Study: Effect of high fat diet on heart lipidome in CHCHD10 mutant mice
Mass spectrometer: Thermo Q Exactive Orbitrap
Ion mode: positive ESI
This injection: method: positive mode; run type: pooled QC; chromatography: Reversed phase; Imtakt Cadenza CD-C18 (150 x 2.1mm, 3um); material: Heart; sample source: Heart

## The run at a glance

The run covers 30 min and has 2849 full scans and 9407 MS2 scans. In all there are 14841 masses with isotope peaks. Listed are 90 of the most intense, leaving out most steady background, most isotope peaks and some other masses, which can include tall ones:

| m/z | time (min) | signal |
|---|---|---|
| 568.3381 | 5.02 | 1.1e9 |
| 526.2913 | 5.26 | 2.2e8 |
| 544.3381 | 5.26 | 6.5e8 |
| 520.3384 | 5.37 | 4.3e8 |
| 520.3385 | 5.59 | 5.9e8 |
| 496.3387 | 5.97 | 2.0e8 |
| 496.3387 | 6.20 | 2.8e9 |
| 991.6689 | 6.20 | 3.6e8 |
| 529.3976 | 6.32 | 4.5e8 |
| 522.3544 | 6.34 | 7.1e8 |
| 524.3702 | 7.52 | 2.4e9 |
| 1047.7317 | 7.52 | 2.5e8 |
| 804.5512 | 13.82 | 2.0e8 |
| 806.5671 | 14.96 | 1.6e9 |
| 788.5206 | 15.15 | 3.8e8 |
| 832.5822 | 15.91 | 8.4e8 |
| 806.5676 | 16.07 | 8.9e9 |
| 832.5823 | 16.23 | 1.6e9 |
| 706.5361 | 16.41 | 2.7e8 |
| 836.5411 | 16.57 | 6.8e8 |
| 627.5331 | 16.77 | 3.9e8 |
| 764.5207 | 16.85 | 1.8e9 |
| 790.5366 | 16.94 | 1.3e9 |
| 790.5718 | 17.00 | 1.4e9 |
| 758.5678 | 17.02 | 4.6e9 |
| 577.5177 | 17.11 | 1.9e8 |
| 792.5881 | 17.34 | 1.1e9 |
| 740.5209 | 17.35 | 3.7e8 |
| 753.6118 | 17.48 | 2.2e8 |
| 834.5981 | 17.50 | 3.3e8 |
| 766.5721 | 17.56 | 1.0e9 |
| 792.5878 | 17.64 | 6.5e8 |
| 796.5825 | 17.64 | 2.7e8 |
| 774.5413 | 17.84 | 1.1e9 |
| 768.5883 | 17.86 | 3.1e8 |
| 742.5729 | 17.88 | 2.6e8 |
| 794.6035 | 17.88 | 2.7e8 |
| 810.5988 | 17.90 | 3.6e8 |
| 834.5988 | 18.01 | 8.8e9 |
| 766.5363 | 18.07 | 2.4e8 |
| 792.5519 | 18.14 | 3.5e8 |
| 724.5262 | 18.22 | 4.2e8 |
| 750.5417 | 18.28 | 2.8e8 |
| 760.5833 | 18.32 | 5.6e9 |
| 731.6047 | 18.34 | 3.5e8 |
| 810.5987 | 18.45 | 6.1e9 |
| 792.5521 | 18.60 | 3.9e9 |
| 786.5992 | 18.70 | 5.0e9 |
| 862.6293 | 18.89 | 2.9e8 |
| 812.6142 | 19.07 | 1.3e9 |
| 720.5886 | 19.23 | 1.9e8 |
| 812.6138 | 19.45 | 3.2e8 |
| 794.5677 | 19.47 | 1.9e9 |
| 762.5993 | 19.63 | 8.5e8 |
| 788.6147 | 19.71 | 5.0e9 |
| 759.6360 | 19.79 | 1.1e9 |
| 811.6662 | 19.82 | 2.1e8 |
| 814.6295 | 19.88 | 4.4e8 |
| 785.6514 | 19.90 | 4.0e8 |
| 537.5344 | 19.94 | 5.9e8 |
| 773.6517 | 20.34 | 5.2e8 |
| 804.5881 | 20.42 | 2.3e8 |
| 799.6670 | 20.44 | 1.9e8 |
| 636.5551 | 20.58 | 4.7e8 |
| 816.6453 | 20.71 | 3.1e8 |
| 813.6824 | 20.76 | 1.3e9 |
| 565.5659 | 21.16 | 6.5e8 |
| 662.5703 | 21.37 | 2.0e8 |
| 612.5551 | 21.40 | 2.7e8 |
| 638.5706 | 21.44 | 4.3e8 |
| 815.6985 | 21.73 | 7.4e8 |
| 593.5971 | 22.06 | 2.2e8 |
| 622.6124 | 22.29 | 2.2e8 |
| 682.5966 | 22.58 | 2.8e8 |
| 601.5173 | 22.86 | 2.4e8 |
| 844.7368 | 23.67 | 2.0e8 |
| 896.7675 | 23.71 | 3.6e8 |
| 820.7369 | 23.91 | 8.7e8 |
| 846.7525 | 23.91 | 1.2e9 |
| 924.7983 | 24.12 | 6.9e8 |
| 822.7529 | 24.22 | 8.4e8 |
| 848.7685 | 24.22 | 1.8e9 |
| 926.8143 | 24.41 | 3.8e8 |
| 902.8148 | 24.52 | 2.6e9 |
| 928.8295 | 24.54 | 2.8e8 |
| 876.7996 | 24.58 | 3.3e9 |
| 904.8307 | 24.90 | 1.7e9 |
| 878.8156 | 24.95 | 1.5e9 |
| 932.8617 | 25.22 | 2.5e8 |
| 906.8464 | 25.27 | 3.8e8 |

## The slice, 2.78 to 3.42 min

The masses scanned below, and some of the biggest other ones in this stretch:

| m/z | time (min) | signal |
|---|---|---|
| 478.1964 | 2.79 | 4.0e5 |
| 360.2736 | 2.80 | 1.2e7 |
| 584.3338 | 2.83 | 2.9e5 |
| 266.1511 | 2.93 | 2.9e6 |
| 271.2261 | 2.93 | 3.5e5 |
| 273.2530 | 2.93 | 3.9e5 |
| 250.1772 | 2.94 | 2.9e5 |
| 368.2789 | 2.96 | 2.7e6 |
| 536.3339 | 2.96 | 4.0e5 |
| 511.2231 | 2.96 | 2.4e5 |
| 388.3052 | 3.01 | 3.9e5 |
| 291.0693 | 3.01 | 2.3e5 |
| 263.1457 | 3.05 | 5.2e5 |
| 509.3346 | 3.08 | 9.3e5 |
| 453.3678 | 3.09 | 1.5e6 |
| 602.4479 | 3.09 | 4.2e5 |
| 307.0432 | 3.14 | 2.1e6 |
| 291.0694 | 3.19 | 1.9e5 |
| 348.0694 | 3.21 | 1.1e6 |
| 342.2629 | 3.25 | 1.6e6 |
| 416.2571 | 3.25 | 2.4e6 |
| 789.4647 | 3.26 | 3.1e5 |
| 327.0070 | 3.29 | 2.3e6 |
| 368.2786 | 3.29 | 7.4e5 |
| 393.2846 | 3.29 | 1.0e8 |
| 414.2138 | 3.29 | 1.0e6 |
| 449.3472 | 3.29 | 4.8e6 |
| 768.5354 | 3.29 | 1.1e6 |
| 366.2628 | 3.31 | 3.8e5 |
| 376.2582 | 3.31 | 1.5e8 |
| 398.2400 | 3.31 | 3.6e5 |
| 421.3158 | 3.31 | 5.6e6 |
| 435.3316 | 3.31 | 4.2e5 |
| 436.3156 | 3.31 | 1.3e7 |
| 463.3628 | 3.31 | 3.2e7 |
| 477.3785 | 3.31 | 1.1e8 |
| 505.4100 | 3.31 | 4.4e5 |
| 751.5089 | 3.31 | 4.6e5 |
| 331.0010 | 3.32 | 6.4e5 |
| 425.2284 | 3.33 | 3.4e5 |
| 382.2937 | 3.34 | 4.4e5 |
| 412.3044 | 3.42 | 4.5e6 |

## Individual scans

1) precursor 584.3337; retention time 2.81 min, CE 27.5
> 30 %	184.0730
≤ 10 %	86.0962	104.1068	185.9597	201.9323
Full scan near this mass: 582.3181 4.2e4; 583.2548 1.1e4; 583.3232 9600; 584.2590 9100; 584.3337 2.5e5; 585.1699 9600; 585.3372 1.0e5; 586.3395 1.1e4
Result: Tentatively the lipid LPC 22:6;O (C30H50NO8P, [M+H]+). Estimated probability 0.54.
Peaks:
  86.0962 C5H12N+

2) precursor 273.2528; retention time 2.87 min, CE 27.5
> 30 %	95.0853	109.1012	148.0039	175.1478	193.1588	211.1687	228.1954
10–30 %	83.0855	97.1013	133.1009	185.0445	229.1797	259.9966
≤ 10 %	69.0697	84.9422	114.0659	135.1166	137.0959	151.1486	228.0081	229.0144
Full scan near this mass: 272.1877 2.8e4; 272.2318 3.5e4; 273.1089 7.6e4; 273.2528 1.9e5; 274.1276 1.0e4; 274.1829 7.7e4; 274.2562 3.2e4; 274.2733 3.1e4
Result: Tentative formulas, best first: C15H33N2O2+, score 0.12. Precursor loses C2H7N to 228.1954. Fragments with one fitting formula: 97.1013 C7H13+, 83.0855 C6H11+, 69.0697 C5H9+.

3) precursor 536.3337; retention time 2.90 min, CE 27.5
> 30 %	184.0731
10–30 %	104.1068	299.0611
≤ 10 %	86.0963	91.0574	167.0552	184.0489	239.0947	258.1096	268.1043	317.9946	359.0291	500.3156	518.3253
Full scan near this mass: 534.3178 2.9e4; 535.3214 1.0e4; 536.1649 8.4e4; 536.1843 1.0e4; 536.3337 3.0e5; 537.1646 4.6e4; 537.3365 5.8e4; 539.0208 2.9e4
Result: Tentatively the lipid LPC 18:2;O (C26H50NO8P, [M+H]+). Estimated probability 0.92.
Peaks:
  518.3253 C26H49NO7P+
  104.1068 C5H14NO+

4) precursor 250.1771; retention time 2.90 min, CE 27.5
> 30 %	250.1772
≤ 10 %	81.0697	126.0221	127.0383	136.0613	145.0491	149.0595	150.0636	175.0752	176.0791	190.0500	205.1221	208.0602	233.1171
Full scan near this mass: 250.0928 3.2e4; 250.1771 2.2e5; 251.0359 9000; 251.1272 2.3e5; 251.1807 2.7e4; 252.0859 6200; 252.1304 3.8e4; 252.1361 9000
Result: Fragments with one fitting formula: 136.0613 C5H6N5+, 81.0697 C6H9+.

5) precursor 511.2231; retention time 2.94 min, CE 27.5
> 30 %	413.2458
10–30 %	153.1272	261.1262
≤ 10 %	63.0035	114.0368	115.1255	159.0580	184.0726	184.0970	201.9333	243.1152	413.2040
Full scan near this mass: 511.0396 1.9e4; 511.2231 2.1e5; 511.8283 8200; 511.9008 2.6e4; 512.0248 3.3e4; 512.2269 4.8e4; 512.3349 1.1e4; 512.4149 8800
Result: Tentative formulas, best first: C21H40N2O8PS+, score 0.46. Precursor loses H3PO4 to 413.2458. Fragments with one fitting formula: 153.1272 C10H17O+.

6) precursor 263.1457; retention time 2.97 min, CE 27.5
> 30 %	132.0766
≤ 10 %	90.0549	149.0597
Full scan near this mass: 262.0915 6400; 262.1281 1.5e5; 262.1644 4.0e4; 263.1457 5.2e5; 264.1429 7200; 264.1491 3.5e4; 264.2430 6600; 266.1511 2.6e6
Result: The ion is C8H19N6O4+. A better scan would help confirm this. Estimated probability 0.98.
Peaks:
  132.0766 C4H10N3O2+

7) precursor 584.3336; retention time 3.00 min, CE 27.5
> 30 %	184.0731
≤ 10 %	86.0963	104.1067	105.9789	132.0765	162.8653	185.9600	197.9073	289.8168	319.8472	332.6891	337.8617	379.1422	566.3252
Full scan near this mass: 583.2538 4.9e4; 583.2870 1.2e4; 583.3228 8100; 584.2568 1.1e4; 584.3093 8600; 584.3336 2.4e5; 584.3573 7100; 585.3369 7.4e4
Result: Tentatively the lipid LPC 22:6;O (C30H50NO8P, [M+H]+). Estimated probability 0.54.
Peaks:
  104.1067 C5H14NO+
  86.0963 C5H12N+

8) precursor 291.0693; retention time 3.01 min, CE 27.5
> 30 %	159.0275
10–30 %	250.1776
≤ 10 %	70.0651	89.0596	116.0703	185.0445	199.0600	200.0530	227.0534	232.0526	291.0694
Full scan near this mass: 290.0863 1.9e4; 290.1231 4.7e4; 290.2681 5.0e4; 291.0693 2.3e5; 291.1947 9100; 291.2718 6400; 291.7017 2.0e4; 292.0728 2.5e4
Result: [M+Na]+ of C10H12N4O5, probably Inosine, O=c1nc[nH]c2c1ncn2C1OC(CO)C(O)C1O. Estimated probability 0.72.
Peaks:
  291.0694 C10H12N4NaO5+ (precursor)
  159.0275 C5H4N4NaO+
Chance of each structure for C10H12N4O5 [M+Na]+:
  Inosine, O=c1nc[nH]c2c1ncn2C1OC(CO)C(O)C1O, p=0.72
  Allopurinol riboside, OCC1OC(n2ncc3c(O)ncnc32)C(O)C1O, p=0.04
  none of these, p=0.24

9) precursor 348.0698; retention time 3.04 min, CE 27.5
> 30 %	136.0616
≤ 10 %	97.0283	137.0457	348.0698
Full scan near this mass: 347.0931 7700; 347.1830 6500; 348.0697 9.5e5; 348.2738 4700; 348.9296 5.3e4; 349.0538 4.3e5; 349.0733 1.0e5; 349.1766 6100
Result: Tentatively adenosine 5'-monophosphate, Nc1ncnc2c1ncn2C1OC(COP(=O)(O)O)C(O)C1O (C10H14N5O7P, [M+H]+). Estimated probability 0.58. Likely class: Purine nucleotides.
Peaks:
  348.0698 C10H15N5O7P+ (precursor)
  136.0616 C5H6N5+
  97.0283 C5H5O2+
Chance of each structure for C10H14N5O7P [M+H]+:
  adenosine 5'-monophosphate, Nc1ncnc2c1ncn2C1OC(COP(=O)(O)O)C(O)C1O, p=0.58
  3'-AMP, Nc1ncnc2c1ncn2C1OC(CO)C(OP(=O)(O)O)C1O, p=0.03
  none of these, p=0.39

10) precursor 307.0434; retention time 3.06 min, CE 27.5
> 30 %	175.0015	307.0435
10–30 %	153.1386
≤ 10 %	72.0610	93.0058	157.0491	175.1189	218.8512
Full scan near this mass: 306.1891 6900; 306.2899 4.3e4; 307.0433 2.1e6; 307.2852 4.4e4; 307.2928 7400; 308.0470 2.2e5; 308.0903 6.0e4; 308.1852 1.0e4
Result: Tentatively Inosine, O=c1nc[nH]c2c1ncn2C1OC(CO)C(O)C1O or a related isomer (C10H12N4O5, [M+K]+). Estimated probability 0.53.
Peaks:
  307.0435 C10H12KN4O5+ (precursor)
  175.0015 C5H4KN4O+
Chance of each structure for C10H12N4O5 [M+K]+:
  Inosine, O=c1nc[nH]c2c1ncn2C1OC(CO)C(O)C1O, p=0.48
  none of these, p=0.52

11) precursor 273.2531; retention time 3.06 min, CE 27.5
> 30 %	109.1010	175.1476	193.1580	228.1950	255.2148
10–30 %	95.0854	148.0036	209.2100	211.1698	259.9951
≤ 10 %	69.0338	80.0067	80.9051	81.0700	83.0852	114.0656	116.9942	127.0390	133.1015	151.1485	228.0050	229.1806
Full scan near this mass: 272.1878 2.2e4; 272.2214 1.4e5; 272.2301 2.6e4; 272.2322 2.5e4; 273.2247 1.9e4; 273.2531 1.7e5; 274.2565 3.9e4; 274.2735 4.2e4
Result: Precursor loses C2H7N to 228.1950. Fragments with one fitting formula: 83.0852 C6H11+, 69.0338 C4H5O+.

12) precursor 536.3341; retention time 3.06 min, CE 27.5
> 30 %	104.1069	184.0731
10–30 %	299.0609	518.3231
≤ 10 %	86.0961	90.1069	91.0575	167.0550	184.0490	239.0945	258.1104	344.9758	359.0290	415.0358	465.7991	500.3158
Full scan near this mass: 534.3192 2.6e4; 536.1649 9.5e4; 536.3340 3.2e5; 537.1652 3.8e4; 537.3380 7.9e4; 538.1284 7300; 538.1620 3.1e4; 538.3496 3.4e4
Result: Tentatively the lipid LPC 18:2;O (C26H50NO8P, [M+H]+). Estimated probability 0.93.
Peaks:
  518.3231 C26H49NO7P+
  104.1069 C5H14NO+
  86.0961 C5H12N+

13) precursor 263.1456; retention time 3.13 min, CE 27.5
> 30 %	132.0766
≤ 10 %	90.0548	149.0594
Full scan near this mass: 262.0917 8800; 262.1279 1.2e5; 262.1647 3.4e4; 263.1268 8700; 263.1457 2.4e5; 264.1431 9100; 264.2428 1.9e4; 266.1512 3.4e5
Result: The ion is C8H19N6O4+. A better scan would help confirm this. Estimated probability 0.98.
Peaks:
  132.0766 C4H10N3O2+

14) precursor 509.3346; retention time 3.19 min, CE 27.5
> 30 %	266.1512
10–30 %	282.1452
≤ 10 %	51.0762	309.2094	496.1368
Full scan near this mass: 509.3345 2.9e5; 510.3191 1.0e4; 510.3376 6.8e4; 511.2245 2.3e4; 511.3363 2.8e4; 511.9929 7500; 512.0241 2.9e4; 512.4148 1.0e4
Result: Tentative formulas, best first: C24H50N2O7P+, score 0.12.

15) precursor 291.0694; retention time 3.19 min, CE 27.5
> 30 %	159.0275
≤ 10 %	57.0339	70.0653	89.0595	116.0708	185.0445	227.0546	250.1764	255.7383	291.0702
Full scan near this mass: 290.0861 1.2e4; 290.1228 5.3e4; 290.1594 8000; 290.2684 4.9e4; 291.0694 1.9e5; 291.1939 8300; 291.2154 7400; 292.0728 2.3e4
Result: [M+Na]+ of C10H12N4O5, probably Inosine, O=c1nc[nH]c2c1ncn2C1OC(CO)C(O)C1O. Estimated probability 0.73. Likely class: Purine nucleosides.
Peaks:
  291.0702 C10H12N4NaO5+ (precursor)
  159.0275 C5H4N4NaO+
  57.0339 C3H5O+
Chance of each structure for C10H12N4O5 [M+Na]+:
  Inosine, O=c1nc[nH]c2c1ncn2C1OC(CO)C(O)C1O, p=0.73
  Allopurinol riboside, OCC1OC(n2ncc3c(O)ncnc32)C(O)C1O, p=0.04
  none of these, p=0.23

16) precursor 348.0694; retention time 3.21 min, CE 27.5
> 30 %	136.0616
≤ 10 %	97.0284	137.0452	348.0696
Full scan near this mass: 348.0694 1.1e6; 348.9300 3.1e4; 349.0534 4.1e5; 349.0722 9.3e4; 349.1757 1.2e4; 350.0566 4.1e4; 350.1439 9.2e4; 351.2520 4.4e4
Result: Tentatively adenosine 5'-monophosphate, Nc1ncnc2c1ncn2C1OC(COP(=O)(O)O)C(O)C1O or a related isomer (C10H14N5O7P, [M+H]+). Estimated probability 0.64.
Peaks:
  348.0696 C10H15N5O7P+ (precursor)
  136.0616 C5H6N5+
  97.0284 C5H5O2+
Chance of each structure for C10H14N5O7P [M+H]+:
  adenosine 5'-monophosphate, Nc1ncnc2c1ncn2C1OC(COP(=O)(O)O)C(O)C1O, p=0.47
  2'-Adenylic acid, Nc1ncnc2c1ncn2C1OC(CO)C(O)C1OP(=O)(O)O, p=0.06
  Alpha-adenosine monophosphate, Nc1ncnc2ncn(C3OC(COP(=O)(O)O)C(O)C3O)c12, p=0.04
  3'-AMP, Nc1ncnc2c1ncn2C1OC(CO)C(OP(=O)(O)O)C1O, p=0.04
  none of these, p=0.39

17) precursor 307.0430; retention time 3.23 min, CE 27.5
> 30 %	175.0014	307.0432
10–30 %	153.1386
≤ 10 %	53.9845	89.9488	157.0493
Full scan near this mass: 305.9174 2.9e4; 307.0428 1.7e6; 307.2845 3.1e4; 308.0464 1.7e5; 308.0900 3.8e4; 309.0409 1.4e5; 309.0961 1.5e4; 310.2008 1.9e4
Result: [M+K]+ of C10H12N4O5, probably Inosine, O=c1nc[nH]c2c1ncn2C1OC(CO)C(O)C1O. Another ion of the same compound would help confirm this. Estimated probability 0.71.
Peaks:
  307.0432 C10H12KN4O5+ (precursor)
  175.0014 C5H4KN4O+

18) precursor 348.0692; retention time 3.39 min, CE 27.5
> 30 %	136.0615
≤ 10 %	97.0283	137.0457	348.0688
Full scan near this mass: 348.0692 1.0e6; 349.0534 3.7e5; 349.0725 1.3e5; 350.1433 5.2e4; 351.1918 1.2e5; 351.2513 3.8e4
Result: Tentatively adenosine 5'-monophosphate, Nc1ncnc2c1ncn2C1OC(COP(=O)(O)O)C(O)C1O or a related isomer (C10H14N5O7P, [M+H]+). Estimated probability 0.52.
Peaks:
  348.0688 C10H15N5O7P+ (precursor)
  136.0615 C5H6N5+
  97.0283 C5H5O2+
Chance of each structure for C10H14N5O7P [M+H]+:
  adenosine 5'-monophosphate, Nc1ncnc2c1ncn2C1OC(COP(=O)(O)O)C(O)C1O, p=0.47
  2'-Adenylic acid, Nc1ncnc2c1ncn2C1OC(CO)C(O)C1OP(=O)(O)O, p=0.07
  Alpha-adenosine monophosphate, Nc1ncnc2ncn(C3OC(COP(=O)(O)O)C(O)C3O)c12, p=0.04
  3'-AMP, Nc1ncnc2c1ncn2C1OC(CO)C(OP(=O)(O)O)C1O, p=0.04
  none of these, p=0.38

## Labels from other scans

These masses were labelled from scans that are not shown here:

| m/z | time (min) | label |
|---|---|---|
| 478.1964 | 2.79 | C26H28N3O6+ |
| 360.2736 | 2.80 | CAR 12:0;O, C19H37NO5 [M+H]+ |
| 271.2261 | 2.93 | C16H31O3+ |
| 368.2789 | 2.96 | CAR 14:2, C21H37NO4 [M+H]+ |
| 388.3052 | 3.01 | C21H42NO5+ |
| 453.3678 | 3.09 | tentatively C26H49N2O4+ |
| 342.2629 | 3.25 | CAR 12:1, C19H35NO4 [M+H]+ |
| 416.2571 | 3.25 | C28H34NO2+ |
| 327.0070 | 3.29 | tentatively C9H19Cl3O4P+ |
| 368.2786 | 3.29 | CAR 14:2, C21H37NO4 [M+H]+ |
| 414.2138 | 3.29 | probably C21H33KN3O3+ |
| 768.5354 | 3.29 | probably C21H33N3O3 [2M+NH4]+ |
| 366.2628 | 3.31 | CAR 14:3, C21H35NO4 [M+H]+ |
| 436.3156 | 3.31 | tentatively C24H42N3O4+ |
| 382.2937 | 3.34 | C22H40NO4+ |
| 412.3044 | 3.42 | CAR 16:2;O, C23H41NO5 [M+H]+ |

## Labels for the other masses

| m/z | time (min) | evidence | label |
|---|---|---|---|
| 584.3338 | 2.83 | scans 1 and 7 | tentatively LPC 22:6;O, C30H50NO8P [M+H]+ |
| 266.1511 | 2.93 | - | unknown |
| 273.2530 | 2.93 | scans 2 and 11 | unknown |
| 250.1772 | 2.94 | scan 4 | unknown |
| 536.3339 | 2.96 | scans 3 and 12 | tentatively LPC 18:2;O, C26H50NO8P [M+H]+ |
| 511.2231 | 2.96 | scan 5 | unknown |
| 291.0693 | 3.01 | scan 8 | likely Inosine, C10H12N4O5 [M+Na]+ |
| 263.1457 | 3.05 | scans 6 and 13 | probably C8H19N6O4+ |
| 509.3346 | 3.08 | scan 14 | unknown |
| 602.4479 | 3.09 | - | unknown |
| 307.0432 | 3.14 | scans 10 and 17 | likely Inosine, C10H12N4O5 [M+K]+ |
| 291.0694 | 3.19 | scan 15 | likely Inosine, C10H12N4O5 [M+Na]+ |
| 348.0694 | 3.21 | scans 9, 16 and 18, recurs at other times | tentatively adenosine 5'-monophosphate, C10H14N5O7P [M+H]+ (perhaps background, or a peak's tail) |
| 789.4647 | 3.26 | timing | probably [2M+K]+ of the molecule that gives 414.2138 (C21H33N3O3) |
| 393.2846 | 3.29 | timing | probably [M+NH4]+ of the molecule that gives 768.5354 (C21H33N3O3) |
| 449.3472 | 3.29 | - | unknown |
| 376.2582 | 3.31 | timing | probably [M+H]+ of the molecule that gives 768.5354 (C21H33N3O3) |
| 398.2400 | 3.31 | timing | probably [M+Na]+ of the molecule that gives 414.2138 (C21H33N3O3) |
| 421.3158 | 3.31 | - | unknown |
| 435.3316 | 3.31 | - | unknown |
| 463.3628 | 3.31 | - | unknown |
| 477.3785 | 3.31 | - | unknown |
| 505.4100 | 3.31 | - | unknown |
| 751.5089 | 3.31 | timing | probably [2M+H]+ of the molecule that gives 768.5354 (C21H33N3O3) |
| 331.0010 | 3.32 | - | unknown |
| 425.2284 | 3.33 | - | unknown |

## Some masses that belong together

- At 3.29 min, 4 masses probably come from one molecule, C21H33N3O3: 768.5354 [2M+NH4]+, 376.2582 [M+H]+, 393.2846 [M+NH4]+ and 751.5089 [2M+H]+.
- At 3.29 min, 3 masses probably come from one molecule, C21H33N3O3: 414.2138 [M+K]+, 398.2400 [M+Na]+ and 789.4647 [2M+K]+.